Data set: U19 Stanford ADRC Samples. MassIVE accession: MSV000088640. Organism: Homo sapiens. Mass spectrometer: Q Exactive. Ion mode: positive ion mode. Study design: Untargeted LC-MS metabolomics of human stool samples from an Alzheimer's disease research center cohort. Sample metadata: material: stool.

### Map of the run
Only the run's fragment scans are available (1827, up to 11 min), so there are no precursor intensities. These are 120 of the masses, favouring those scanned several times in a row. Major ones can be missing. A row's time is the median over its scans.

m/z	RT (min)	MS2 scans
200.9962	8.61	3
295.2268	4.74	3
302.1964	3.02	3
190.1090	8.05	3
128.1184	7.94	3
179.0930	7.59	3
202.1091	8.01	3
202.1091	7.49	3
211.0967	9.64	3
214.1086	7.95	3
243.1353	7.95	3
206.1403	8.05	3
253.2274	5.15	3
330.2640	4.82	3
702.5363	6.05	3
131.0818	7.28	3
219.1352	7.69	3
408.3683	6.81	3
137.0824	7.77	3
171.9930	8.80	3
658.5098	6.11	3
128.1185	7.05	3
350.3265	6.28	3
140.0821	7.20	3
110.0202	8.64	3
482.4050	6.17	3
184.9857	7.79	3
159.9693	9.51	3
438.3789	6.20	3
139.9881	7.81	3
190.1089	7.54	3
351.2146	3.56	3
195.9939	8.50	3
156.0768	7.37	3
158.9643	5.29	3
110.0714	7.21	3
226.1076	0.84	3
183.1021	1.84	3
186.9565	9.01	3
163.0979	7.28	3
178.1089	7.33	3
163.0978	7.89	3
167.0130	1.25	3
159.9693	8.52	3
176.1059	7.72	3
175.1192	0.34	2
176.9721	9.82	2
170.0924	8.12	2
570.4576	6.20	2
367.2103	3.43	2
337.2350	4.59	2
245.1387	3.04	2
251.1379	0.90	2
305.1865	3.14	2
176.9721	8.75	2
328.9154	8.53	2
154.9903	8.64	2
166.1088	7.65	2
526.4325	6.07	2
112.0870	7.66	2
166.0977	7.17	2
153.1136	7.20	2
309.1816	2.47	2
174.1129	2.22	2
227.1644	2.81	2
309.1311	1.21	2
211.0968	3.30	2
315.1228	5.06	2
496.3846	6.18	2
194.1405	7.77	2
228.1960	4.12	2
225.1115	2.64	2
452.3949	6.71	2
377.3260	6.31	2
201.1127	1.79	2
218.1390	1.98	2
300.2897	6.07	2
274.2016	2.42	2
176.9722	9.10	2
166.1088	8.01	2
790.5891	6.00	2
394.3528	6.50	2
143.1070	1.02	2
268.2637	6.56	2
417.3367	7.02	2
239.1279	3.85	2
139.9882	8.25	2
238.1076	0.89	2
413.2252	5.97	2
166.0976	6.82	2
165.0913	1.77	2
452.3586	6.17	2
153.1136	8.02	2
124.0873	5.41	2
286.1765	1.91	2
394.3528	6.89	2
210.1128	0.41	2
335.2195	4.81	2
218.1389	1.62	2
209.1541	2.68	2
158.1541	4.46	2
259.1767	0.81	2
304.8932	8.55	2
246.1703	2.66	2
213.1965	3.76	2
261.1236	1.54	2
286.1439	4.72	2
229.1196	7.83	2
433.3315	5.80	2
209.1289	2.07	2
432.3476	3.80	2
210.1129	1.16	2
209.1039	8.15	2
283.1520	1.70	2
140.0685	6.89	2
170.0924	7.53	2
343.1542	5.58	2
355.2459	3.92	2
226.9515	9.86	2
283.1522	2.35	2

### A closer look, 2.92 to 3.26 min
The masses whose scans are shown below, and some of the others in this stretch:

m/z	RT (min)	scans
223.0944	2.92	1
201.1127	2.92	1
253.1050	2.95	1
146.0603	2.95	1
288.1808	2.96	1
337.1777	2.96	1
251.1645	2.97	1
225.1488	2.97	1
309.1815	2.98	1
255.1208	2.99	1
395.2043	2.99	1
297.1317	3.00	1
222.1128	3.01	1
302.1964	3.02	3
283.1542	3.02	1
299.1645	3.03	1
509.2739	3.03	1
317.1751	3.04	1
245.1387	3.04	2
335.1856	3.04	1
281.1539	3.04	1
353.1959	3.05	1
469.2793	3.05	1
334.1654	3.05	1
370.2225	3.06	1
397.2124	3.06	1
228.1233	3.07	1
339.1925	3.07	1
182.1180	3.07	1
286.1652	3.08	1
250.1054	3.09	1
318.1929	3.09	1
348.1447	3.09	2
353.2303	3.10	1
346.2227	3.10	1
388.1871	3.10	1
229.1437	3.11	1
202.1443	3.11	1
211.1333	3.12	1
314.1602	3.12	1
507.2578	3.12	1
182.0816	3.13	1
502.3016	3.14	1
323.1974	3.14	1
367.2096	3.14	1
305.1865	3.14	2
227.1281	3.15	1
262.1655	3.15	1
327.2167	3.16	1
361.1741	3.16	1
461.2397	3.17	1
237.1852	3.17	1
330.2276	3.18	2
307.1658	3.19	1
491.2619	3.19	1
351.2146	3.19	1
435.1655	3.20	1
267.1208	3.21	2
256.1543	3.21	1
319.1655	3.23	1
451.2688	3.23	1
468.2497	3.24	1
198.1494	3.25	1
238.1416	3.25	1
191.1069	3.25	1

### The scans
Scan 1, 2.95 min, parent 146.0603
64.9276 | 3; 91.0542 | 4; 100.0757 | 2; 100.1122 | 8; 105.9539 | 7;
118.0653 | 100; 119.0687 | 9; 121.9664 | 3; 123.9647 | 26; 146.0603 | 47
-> Ion formula C9H8NO+; adduct and structure open. Confidence 1.00.
Assigned peaks: m/z 118.0653 C8H8N+; m/z 146.0603 precursor

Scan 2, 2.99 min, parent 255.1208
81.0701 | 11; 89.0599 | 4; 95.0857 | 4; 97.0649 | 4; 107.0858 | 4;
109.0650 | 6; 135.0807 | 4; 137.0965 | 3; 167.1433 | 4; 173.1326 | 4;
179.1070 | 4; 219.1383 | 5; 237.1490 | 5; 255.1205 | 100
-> C11H20NaO5+; most likely C11H20O5 as [M+Na]+. No structure assigned. Confidence 0.73.
Assigned peaks: m/z 81.0701 C6H9+; m/z 89.0599 C4H9O2+; m/z 95.0857 C7H11+; m/z 97.0649 C6H9O+; m/z 107.0858 C8H11+; m/z 109.0650 C7H9O+; m/z 135.0807 C9H11O+; m/z 137.0965 C9H13O+; m/z 179.1070 C11H15O2+; m/z 255.1205 precursor

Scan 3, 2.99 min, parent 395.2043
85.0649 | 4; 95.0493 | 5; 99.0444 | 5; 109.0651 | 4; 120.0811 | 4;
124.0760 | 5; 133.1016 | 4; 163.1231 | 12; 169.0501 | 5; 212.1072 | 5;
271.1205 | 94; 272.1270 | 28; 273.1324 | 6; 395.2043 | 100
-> Ion formula C19H32NaO7+; adduct and structure open. Another ion of the same compound would help confirm this.

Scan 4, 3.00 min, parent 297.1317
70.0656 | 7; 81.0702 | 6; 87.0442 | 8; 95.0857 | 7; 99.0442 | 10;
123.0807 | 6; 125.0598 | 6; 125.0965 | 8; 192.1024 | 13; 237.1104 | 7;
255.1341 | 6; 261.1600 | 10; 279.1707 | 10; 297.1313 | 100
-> Precursor loses C2H4O2 to 237.1104. Fragments with one fitting formula: 125.0965 C8H13O+, 125.0598 C7H9O2+, 123.0807 C8H11O+, 99.0442 C5H7O2+, 95.0857 C7H11+, 87.0442 C4H7O2+, 81.0702 C6H9+, 70.0656 C4H8N+. Possible markers: 70.0656 (proline immonium). Formula: undetermined. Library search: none.

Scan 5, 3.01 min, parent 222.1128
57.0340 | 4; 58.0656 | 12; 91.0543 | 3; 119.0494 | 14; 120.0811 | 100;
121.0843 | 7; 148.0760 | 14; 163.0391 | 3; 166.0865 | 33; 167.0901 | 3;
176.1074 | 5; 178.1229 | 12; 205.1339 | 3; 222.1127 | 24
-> [M+H]+ of C12H15NO3; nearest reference CCC(=O)NC(Cc1ccccc1)C(=O)O, or a close isomer.
Assigned peaks: m/z 57.0340 C3H5O+; m/z 58.0656 C3H8N+; m/z 91.0543 C7H7+; m/z 120.0811 C8H10N+; m/z 166.0865 C9H12NO2+; m/z 176.1074 C11H14NO+; m/z 222.1127 precursor

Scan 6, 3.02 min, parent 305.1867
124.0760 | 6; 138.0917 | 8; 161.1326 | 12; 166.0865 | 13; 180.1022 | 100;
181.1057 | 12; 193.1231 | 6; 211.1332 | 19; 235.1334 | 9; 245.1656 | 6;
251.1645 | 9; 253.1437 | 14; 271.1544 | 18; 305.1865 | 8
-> Ion formula C17H25N2O3+; adduct and structure open. This scan alone may not settle the call. Confidence 0.95.
Assigned peaks: m/z 124.0760 C7H10NO+; m/z 138.0917 C8H12NO+; m/z 161.1326 C12H17+; m/z 166.0865 C9H12NO2+; m/z 180.1022 C10H14NO2+; m/z 193.1231 C12H17O2+; m/z 211.1332 C12H19O3+; m/z 235.1334 C14H19O3+; m/z 245.1656 C15H21N2O+; m/z 251.1645 C15H23O3+; m/z 305.1865 precursor

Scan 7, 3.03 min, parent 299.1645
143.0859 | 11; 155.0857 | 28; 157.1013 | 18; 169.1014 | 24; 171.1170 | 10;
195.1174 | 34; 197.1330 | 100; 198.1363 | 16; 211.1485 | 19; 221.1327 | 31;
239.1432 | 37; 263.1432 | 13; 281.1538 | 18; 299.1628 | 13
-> Ion formula C19H23O3+; adduct and structure open. Confidence 1.00.
Assigned peaks: m/z 143.0859 C11H11+; m/z 155.0857 C12H11+; m/z 157.1013 C12H13+; m/z 169.1014 C13H13+; m/z 171.1170 C13H15+; m/z 195.1174 C15H15+; m/z 197.1330 C15H17+; m/z 211.1485 C16H19+; m/z 221.1327 C17H17+; m/z 239.1432 C17H19O+; m/z 263.1432 C19H19O+; m/z 281.1538 C19H21O2+; m/z 299.1628 precursor

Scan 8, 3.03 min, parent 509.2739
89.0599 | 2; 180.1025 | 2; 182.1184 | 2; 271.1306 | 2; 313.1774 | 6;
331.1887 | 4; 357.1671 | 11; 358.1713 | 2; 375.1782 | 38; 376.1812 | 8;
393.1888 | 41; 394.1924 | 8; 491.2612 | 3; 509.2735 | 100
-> Tentative composition C25H42NaO9+. Confidence 0.60.
Assigned peaks: m/z 89.0599 C4H9O2+; m/z 271.1306 C15H20NaO3+; m/z 313.1774 C18H26NaO3+; m/z 331.1887 C18H28NaO4+; m/z 375.1782 C19H28NaO6+; m/z 393.1888 C19H30NaO7+; m/z 491.2612 C25H40NaO8+; m/z 509.2735 precursor
Possible structures for C25H42O9 [M+Na]+ (probability): CCC(C)(C)C(=O)OC1CC(C)(O)C(O)C2=CC(O)C(C)C(CCC(O)CC(O)CC(=O)O)C21: 22%; something else: 78%

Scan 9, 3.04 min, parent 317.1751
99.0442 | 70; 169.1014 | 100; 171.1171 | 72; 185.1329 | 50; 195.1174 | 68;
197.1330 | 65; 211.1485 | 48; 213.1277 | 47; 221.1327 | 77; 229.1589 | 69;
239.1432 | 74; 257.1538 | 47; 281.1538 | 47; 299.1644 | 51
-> Ion formula C19H25O4+; adduct and structure open. Confidence 1.00.
Assigned peaks: m/z 99.0442 C5H7O2+; m/z 169.1014 C13H13+; m/z 171.1171 C13H15+; m/z 185.1329 C14H17+; m/z 195.1174 C15H15+; m/z 197.1330 C15H17+; m/z 211.1485 C16H19+; m/z 213.1277 C15H17O+; m/z 221.1327 C17H17+; m/z 229.1589 C16H21O+; m/z 239.1432 C17H19O+; m/z 257.1538 C17H21O2+; m/z 281.1538 C19H21O2+; m/z 299.1644 C19H23O3+

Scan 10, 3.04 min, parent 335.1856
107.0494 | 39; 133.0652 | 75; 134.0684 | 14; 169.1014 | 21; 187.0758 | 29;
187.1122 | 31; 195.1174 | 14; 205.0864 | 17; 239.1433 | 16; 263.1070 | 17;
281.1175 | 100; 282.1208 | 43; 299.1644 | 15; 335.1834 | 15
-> Ion formula C19H27O5+; adduct and structure open. This scan alone may not settle the call. Confidence 0.94.
Assigned peaks: m/z 107.0494 C7H7O+; m/z 133.0652 C9H9O+; m/z 169.1014 C13H13+; m/z 187.0758 C12H11O2+; m/z 187.1122 C13H15O+; m/z 205.0864 C12H13O3+; m/z 239.1433 C17H19O+; m/z 299.1644 C19H23O3+; m/z 335.1834 precursor

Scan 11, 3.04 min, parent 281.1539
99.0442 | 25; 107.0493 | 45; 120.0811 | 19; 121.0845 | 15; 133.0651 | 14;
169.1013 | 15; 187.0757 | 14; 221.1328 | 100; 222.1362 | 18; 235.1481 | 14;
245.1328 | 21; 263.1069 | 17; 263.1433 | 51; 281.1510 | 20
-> The ion is best explained as C19H21O2+.
Assigned peaks: m/z 99.0442 C5H7O2+; m/z 107.0493 C7H7O+; m/z 133.0651 C9H9O+; m/z 169.1013 C13H13+; m/z 187.0757 C12H11O2+; m/z 221.1328 C17H17+; m/z 235.1481 C18H19+; m/z 245.1328 C19H17+; m/z 263.1433 C19H19O+; m/z 281.1510 precursor

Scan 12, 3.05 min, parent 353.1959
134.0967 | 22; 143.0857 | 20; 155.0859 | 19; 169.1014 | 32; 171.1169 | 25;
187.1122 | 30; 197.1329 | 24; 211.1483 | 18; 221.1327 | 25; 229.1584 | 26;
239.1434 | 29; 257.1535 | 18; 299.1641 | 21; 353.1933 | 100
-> Likely calcium adduct ion: CaC13H33N2O6+. Confidence 0.50.

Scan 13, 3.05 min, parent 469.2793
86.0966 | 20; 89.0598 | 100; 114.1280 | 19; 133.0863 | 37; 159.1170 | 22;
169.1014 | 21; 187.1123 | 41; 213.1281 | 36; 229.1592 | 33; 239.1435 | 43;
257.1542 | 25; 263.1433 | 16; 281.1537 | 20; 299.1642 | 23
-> Fragments with one fitting formula: 169.1014 C13H13+, 159.1170 C12H15+, 133.0863 C6H13O3+, 114.1280 C7H16N+, 89.0598 C4H9O2+, 86.0966 C5H12N+. Possible markers: 133.0863 (polyethylene glycol unit), 89.0598 (polyethylene glycol unit), 86.0966 (leucine or isoleucine immonium). Formula: undetermined. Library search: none.

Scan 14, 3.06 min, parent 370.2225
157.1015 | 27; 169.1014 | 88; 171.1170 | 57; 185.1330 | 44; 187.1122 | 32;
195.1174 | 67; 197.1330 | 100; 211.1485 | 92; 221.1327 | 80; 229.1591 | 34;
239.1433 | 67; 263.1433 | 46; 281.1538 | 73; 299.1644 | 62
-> C19H32NO6+; most likely C19H28O6 as [M+NH4]+. No structure assigned. Confidence 0.93.
Assigned peaks: m/z 157.1015 C12H13+; m/z 169.1014 C13H13+; m/z 171.1170 C13H15+; m/z 185.1330 C14H17+; m/z 187.1122 C13H15O+; m/z 195.1174 C15H15+; m/z 197.1330 C15H17+; m/z 211.1485 C16H19+; m/z 221.1327 C17H17+; m/z 229.1591 C16H21O+; m/z 239.1433 C17H19O+; m/z 281.1538 C19H21O2+; m/z 299.1644 C19H23O3+

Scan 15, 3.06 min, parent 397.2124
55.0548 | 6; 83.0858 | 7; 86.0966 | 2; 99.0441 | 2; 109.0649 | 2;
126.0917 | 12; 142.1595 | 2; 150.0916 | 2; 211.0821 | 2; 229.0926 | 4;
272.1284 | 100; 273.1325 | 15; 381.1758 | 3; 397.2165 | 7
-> Tentative composition C23H29N2O4+. Confidence 0.67.
Assigned peaks: m/z 55.0548 C4H7+; m/z 83.0858 C6H11+; m/z 126.0917 C7H12NO+; m/z 272.1284 C16H18NO3+; m/z 397.2165 precursor

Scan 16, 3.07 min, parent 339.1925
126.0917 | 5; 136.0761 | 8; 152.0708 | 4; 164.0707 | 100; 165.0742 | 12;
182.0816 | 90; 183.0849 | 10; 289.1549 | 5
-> Fragments with one fitting formula: 136.0761 C8H10NO+, 126.0917 C7H12NO+. Formula candidates: C17H27N2O5+ 0.27. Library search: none.

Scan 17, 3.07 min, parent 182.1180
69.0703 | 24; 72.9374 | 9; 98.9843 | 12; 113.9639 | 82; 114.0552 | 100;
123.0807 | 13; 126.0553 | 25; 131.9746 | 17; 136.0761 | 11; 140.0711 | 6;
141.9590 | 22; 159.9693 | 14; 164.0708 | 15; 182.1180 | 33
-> C10H16NO2+; most likely C10H15NO2 as [M+H]+. No structure assigned. Confidence 0.87.
Assigned peaks: m/z 69.0703 C5H9+; m/z 114.0552 C5H8NO2+; m/z 123.0807 C8H11O+; m/z 126.0553 C6H8NO2+; m/z 136.0761 C8H10NO+; m/z 140.0711 C7H10NO2+; m/z 182.1180 precursor

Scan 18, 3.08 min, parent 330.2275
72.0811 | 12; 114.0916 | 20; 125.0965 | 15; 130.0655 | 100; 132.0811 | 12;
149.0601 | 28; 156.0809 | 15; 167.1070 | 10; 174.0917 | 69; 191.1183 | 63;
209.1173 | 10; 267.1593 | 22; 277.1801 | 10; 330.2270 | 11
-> Ion formula C17H32NO5+; adduct and structure open. This scan alone may not settle the call. Confidence 0.98.
Assigned peaks: m/z 125.0965 C8H13O+; m/z 149.0601 C9H9O2+; m/z 156.0809 C11H10N+; m/z 167.1070 C10H15O2+; m/z 174.0917 C11H12NO+; m/z 267.1593 C15H23O4+; m/z 277.1801 C17H25O3+; m/z 330.2270 precursor

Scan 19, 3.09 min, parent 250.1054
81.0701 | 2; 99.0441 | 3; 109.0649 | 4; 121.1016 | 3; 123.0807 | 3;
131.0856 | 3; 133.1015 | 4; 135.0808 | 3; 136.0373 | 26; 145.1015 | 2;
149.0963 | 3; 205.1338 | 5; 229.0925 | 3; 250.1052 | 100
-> C11H17NNaO4+; most likely C11H17NO4 as [M+Na]+. No structure assigned. Confidence 0.82.
Assigned peaks: m/z 81.0701 C6H9+; m/z 99.0441 C5H7O2+; m/z 109.0649 C7H9O+; m/z 121.1016 C9H13+; m/z 123.0807 C8H11O+; m/z 131.0856 C10H11+; m/z 133.1015 C10H13+; m/z 135.0808 C9H11O+; m/z 136.0373 C5H7NNaO2+; m/z 149.0963 C10H13O+; m/z 250.1052 precursor

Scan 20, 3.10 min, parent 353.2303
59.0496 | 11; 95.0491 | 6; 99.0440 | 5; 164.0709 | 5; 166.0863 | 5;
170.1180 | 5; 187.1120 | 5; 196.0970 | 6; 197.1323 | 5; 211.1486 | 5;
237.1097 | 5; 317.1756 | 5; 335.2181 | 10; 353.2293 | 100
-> Fragments with one fitting formula: 99.0440 C5H7O2+, 95.0491 C6H7O+, 59.0496 C3H7O+. Formula: undetermined. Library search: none.

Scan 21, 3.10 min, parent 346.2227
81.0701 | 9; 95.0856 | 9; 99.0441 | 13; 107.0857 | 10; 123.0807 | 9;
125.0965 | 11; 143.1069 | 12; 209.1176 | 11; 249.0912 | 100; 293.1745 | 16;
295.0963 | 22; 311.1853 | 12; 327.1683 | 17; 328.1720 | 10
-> C17H32NO6+; most likely C17H28O6 as [M+NH4]+. No structure assigned. Some main peaks are unassigned, so the spectrum may be mixed.

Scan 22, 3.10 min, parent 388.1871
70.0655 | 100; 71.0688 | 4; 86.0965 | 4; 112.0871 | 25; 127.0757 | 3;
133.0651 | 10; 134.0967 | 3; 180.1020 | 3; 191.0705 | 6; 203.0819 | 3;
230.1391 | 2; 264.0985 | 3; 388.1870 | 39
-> Formula candidates: C20H26N3O5+ 0.64. The first would be C20H25N3O5 as [M+H]+. If C20H26N3O5+: fragment formulas: 191.0705 C11H11O3+, 133.0651 C9H9O+, 112.0871 C5H10N3+, 86.0965 C5H12N+, 70.0655 C4H8N+. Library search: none.

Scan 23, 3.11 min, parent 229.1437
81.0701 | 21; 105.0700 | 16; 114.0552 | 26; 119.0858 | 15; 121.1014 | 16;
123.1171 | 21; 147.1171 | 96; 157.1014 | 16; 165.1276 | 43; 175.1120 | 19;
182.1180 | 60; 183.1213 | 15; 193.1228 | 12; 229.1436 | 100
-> A weak lead: FA 12:2;O2, C12H20O4, [M+H]+. Confidence 0.68.
Assigned peaks: m/z 81.0701 C6H9+; m/z 105.0700 C8H9+; m/z 119.0858 C9H11+; m/z 121.1014 C9H13+; m/z 123.1171 C9H15+; m/z 147.1171 C11H15+; m/z 157.1014 C12H13+; m/z 165.1276 C11H17O+; m/z 175.1120 C12H15O+; m/z 193.1228 C12H17O2+; m/z 229.1436 precursor

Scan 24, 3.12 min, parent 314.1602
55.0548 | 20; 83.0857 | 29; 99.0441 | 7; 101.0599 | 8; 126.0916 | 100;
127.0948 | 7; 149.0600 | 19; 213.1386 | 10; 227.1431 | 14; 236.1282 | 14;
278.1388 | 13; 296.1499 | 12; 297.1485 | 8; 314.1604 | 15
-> Ion formula C15H24NO6+; adduct and structure open. Confidence 0.97.
Assigned peaks: m/z 55.0548 C4H7+; m/z 83.0857 C6H11+; m/z 99.0441 C5H7O2+; m/z 101.0599 C5H9O2+; m/z 126.0916 C7H12NO+; m/z 149.0600 C9H9O2+; m/z 236.1282 C13H18NO3+; m/z 278.1388 C15H20NO4+; m/z 296.1499 C15H22NO5+; m/z 314.1604 precursor

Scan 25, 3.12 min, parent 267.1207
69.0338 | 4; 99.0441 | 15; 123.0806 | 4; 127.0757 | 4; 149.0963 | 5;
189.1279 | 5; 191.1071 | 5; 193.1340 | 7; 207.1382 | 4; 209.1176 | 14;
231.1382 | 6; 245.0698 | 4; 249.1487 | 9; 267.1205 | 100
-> C12H20NaO5+; most likely C12H20O5 as [M+Na]+. No structure assigned. Confidence 0.84.
Assigned peaks: m/z 69.0338 C4H5O+; m/z 99.0441 C5H7O2+; m/z 123.0806 C8H11O+; m/z 127.0757 C7H11O2+; m/z 149.0963 C10H13O+; m/z 191.1071 C12H15O2+; m/z 209.1176 C12H17O3+; m/z 267.1205 precursor

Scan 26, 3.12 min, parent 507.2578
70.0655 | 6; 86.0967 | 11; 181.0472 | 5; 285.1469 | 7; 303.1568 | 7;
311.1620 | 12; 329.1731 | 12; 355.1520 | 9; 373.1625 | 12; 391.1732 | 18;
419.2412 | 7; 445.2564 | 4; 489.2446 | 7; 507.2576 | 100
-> Fragments with one fitting formula: 86.0967 C5H12N+, 70.0655 C4H8N+. Possible markers: 86.0967 (leucine or isoleucine immonium), 70.0655 (proline immonium). Formula: undetermined. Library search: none.

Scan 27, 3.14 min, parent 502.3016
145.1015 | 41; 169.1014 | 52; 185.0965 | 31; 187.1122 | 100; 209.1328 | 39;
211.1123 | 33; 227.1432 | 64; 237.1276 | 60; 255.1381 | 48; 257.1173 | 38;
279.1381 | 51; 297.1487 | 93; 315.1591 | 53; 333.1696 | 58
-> C25H44NO9+; most likely C25H40O9 as [M+NH4]+. No structure assigned. Confidence 0.95.
Assigned peaks: m/z 145.1015 C11H13+; m/z 169.1014 C13H13+; m/z 185.0965 C13H13O+; m/z 187.1122 C13H15O+; m/z 209.1328 C16H17+; m/z 211.1123 C15H15O+; m/z 227.1432 C16H19O+; m/z 237.1276 C17H17O+; m/z 255.1381 C17H19O2+; m/z 257.1173 C16H17O3+

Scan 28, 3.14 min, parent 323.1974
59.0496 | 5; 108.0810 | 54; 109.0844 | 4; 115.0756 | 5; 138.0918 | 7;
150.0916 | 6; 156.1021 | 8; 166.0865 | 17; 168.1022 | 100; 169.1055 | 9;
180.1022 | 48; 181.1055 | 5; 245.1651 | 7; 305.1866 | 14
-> Tentative composition C17H27N2O4+. Confidence 0.64.
Assigned peaks: m/z 59.0496 C3H7O+; m/z 108.0810 C7H10N+; m/z 115.0756 C6H11O2+; m/z 138.0918 C8H12NO+; m/z 150.0916 C9H12NO+; m/z 156.1021 C8H14NO2+; m/z 166.0865 C9H12NO2+; m/z 168.1022 C9H14NO2+; m/z 180.1022 C10H14NO2+; m/z 245.1651 C15H21N2O+; m/z 305.1866 C17H25N2O3+

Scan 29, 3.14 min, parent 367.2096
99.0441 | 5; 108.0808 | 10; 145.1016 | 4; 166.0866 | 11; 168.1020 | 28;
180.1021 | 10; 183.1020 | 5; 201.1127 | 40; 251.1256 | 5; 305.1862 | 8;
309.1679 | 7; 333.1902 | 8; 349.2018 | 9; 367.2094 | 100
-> Tentative composition C18H32NaO6+.

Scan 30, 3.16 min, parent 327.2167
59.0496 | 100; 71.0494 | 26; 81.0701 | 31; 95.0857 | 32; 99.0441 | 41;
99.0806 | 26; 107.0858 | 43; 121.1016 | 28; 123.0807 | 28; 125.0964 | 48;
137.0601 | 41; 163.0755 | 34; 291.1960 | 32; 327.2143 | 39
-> C18H31O5+; most likely C18H30O5 as [M+H]+. No structure assigned. Confidence 0.82.
Assigned peaks: m/z 59.0496 C3H7O+; m/z 71.0494 C4H7O+; m/z 81.0701 C6H9+; m/z 95.0857 C7H11+; m/z 99.0441 C5H7O2+; m/z 99.0806 C6H11O+; m/z 107.0858 C8H11+; m/z 121.1016 C9H13+; m/z 123.0807 C8H11O+; m/z 125.0964 C8H13O+; m/z 137.0601 C8H9O2+; m/z 163.0755 C10H11O2+; m/z 291.1960 C18H27O3+; m/z 327.2143 precursor

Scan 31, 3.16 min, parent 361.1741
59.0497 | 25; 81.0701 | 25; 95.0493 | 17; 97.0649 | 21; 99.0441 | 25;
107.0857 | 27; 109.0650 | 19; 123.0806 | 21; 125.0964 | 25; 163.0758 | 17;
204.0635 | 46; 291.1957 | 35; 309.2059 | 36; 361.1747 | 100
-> Fragments with one fitting formula: 125.0964 C8H13O+, 123.0806 C8H11O+, 109.0650 C7H9O+, 107.0857 C8H11+, 99.0441 C5H7O2+, 97.0649 C6H9O+, 95.0493 C6H7O+, 81.0701 C6H9+, 59.0497 C3H7O+. Formula: undetermined. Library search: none.

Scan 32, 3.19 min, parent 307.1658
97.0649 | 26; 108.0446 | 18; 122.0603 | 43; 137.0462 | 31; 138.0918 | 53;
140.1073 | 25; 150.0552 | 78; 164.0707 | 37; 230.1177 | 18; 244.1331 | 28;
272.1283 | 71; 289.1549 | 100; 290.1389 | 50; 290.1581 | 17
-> Ion formula C16H23N2O4+; adduct and structure open. Confidence 0.98.
Assigned peaks: m/z 97.0649 C6H9O+; m/z 108.0446 C6H6NO+; m/z 122.0603 C7H8NO+; m/z 138.0918 C8H12NO+; m/z 140.1073 C8H14NO+; m/z 150.0552 C8H8NO2+; m/z 164.0707 C9H10NO2+; m/z 230.1177 C14H16NO2+; m/z 244.1331 C15H18NO2+; m/z 272.1283 C16H18NO3+; m/z 289.1549 C16H21N2O3+; m/z 290.1389 C16H20NO4+

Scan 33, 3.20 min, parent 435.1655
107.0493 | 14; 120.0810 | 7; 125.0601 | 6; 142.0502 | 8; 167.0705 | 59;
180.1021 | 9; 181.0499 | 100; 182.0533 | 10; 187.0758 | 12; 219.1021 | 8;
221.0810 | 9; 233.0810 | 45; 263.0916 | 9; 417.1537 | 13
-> C22H27O9+; most likely C22H26O9 as [M+H]+. No structure assigned. Confidence 0.94.
Assigned peaks: m/z 107.0493 C7H7O+; m/z 125.0601 C7H9O2+; m/z 167.0705 C9H11O3+; m/z 181.0499 C9H9O4+; m/z 187.0758 C12H11O2+; m/z 219.1021 C13H15O3+; m/z 221.0810 C12H13O4+; m/z 233.0810 C13H13O4+; m/z 263.0916 C14H15O5+; m/z 417.1537 C22H25O8+
Possible structures for C22H26O9 [M+H]+ (probability): Ciwujiatone, COc1cc(C(=O)C2COC(c3cc(OC)c(O)c(OC)c3)C2CO)cc(OC)c1O: 49%; something else: 51%

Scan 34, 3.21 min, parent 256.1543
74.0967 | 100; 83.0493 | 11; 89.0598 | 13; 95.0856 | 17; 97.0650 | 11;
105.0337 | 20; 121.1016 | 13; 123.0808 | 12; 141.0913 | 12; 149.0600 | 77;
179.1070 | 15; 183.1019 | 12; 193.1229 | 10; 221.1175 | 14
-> Ion formula C13H22NO4+; adduct and structure open. Confidence 0.99.
Assigned peaks: m/z 83.0493 C5H7O+; m/z 89.0598 C4H9O2+; m/z 95.0856 C7H11+; m/z 97.0650 C6H9O+; m/z 105.0337 C7H5O+; m/z 121.1016 C9H13+; m/z 123.0808 C8H11O+; m/z 141.0913 C8H13O2+; m/z 179.1070 C11H15O2+; m/z 183.1019 C10H15O3+; m/z 193.1229 C12H17O2+; m/z 221.1175 C13H17O3+

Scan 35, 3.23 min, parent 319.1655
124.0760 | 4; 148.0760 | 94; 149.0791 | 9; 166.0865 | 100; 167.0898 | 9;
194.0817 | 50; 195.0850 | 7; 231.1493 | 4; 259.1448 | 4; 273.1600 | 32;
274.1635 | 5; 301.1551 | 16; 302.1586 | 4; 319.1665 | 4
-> C17H23N2O4+; most likely C17H22N2O4 as [M+H]+. No structure assigned. Confidence 0.95.
Assigned peaks: m/z 124.0760 C7H10NO+; m/z 148.0760 C9H10NO+; m/z 166.0865 C9H12NO2+; m/z 194.0817 C10H12NO3+; m/z 231.1493 C14H19N2O+; m/z 273.1600 C16H21N2O2+; m/z 301.1551 C17H21N2O3+; m/z 319.1665 precursor

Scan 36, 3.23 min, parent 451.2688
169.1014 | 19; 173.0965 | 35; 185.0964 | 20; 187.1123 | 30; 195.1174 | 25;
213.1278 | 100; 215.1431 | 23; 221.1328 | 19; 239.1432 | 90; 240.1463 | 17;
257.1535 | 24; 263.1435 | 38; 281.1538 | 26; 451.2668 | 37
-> C25H39O7+; most likely C25H38O7 as [M+H]+. No structure assigned. Confidence 0.97.
Assigned peaks: m/z 169.1014 C13H13+; m/z 173.0965 C12H13O+; m/z 185.0964 C13H13O+; m/z 187.1123 C13H15O+; m/z 195.1174 C15H15+; m/z 213.1278 C15H17O+; m/z 215.1431 C15H19O+; m/z 221.1328 C17H17+; m/z 239.1432 C17H19O+; m/z 257.1535 C17H21O2+; m/z 451.2668 precursor

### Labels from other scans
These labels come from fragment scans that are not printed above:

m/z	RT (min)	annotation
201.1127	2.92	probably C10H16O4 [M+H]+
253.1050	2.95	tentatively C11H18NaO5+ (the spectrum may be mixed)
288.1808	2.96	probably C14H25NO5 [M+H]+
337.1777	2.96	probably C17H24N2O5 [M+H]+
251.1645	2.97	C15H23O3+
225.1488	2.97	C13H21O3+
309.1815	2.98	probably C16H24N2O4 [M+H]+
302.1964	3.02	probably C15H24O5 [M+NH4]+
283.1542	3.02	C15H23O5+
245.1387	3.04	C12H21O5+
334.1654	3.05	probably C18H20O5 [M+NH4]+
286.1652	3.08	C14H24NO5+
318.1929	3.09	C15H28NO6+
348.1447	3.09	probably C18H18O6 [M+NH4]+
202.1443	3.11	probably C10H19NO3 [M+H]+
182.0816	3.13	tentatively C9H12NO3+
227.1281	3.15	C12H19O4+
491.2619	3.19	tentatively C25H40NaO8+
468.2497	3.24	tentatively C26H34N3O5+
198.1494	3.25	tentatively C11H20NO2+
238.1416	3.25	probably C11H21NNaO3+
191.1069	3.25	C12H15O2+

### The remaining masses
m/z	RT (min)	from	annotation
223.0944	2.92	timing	probably [M+Na]+ of the molecule that gives 201.1127 (C10H16O4)
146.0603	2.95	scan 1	C9H8NO+
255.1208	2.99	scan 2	probably C11H20O5 [M+Na]+
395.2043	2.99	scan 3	probably C19H32NaO7+
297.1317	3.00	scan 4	unlabelled
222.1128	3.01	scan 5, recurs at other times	tentatively CCC(=O)NC(Cc1ccccc1)C(=O)O or an isomer, C12H15NO3 [M+H]+ (perhaps background, or a peak's tail)
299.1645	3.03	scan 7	C19H23O3+
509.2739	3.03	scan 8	tentatively C25H42NaO9+
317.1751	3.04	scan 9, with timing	probably [M+H-2H2O]+ of the molecule that gives 370.2225 (C19H28O6)
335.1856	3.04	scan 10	probably C19H27O5+
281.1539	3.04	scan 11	C19H21O2+
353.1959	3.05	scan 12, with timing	probably [M+H]+ of the molecule that gives 370.2225 (C19H28O6)
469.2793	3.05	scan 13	unlabelled
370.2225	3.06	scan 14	probably C19H28O6 [M+NH4]+
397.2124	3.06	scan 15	tentatively C23H29N2O4+
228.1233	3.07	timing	probably [M+H]+ of the molecule that gives 250.1054 (C11H17NO4)
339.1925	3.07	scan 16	unlabelled
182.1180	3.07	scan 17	probably C10H15NO2 [M+H]+
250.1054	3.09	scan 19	probably C11H17NO4 [M+Na]+
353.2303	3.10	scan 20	unlabelled
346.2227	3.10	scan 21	probably C17H28O6 [M+NH4]+ (the spectrum may be mixed)
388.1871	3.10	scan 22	unlabelled
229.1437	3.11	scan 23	tentatively FA 12:2;O2, C12H20O4 [M+H]+
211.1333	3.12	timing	probably [M+H-H2O]+ of the molecule that gives 229.1437 (tentatively FA 12:2;O2)
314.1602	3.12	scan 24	C15H24NO6+
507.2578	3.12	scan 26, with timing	probably [M+Na]+ of the molecule that gives 502.3016 (C25H40O9)
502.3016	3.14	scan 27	probably C25H40O9 [M+NH4]+
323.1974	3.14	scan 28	tentatively C17H27N2O4+
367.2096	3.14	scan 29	tentatively C18H32NaO6+
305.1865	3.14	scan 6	probably C17H25N2O3+
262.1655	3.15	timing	probably [M+NH4]+ of the molecule that gives 267.1208 (C12H20O5)
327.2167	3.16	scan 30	probably C18H30O5 [M+H]+
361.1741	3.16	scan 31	unlabelled
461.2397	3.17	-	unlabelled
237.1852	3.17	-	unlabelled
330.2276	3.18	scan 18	probably C17H32NO5+
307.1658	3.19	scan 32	C16H23N2O4+
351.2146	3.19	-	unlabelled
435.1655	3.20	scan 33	probably C22H26O9 [M+H]+
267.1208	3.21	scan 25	probably C12H20O5 [M+Na]+
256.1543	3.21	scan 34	C13H22NO4+
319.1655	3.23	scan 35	probably C17H22N2O4 [M+H]+
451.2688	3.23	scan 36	probably C25H38O7 [M+H]+

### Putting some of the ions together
- At 2.92 min, 2 masses probably come from one molecule, C10H16O4: 201.1127 [M+H]+ and 223.0944 [M+Na]+.
- At 3.06 min, 3 masses probably come from one molecule, C19H28O6: 370.2225 [M+NH4]+, 353.1959 [M+H]+ and 317.1751 [M+H-2H2O]+.
- At 3.09 min, 2 masses probably come from one molecule, C11H17NO4: 250.1054 [M+Na]+ and 228.1233 [M+H]+.
- At 3.11 min, 2 masses probably come from one molecule, tentatively FA 12:2;O2 (C12H20O4): 229.1437 [M+H]+ and 211.1333 [M+H-H2O]+.
- At 3.14 min, 2 masses probably come from one molecule, C25H40O9: 502.3016 [M+NH4]+ and 507.2578 [M+Na]+.
- At 3.21 min, 2 masses probably come from one molecule, C12H20O5: 267.1208 [M+Na]+ and 262.1655 [M+NH4]+.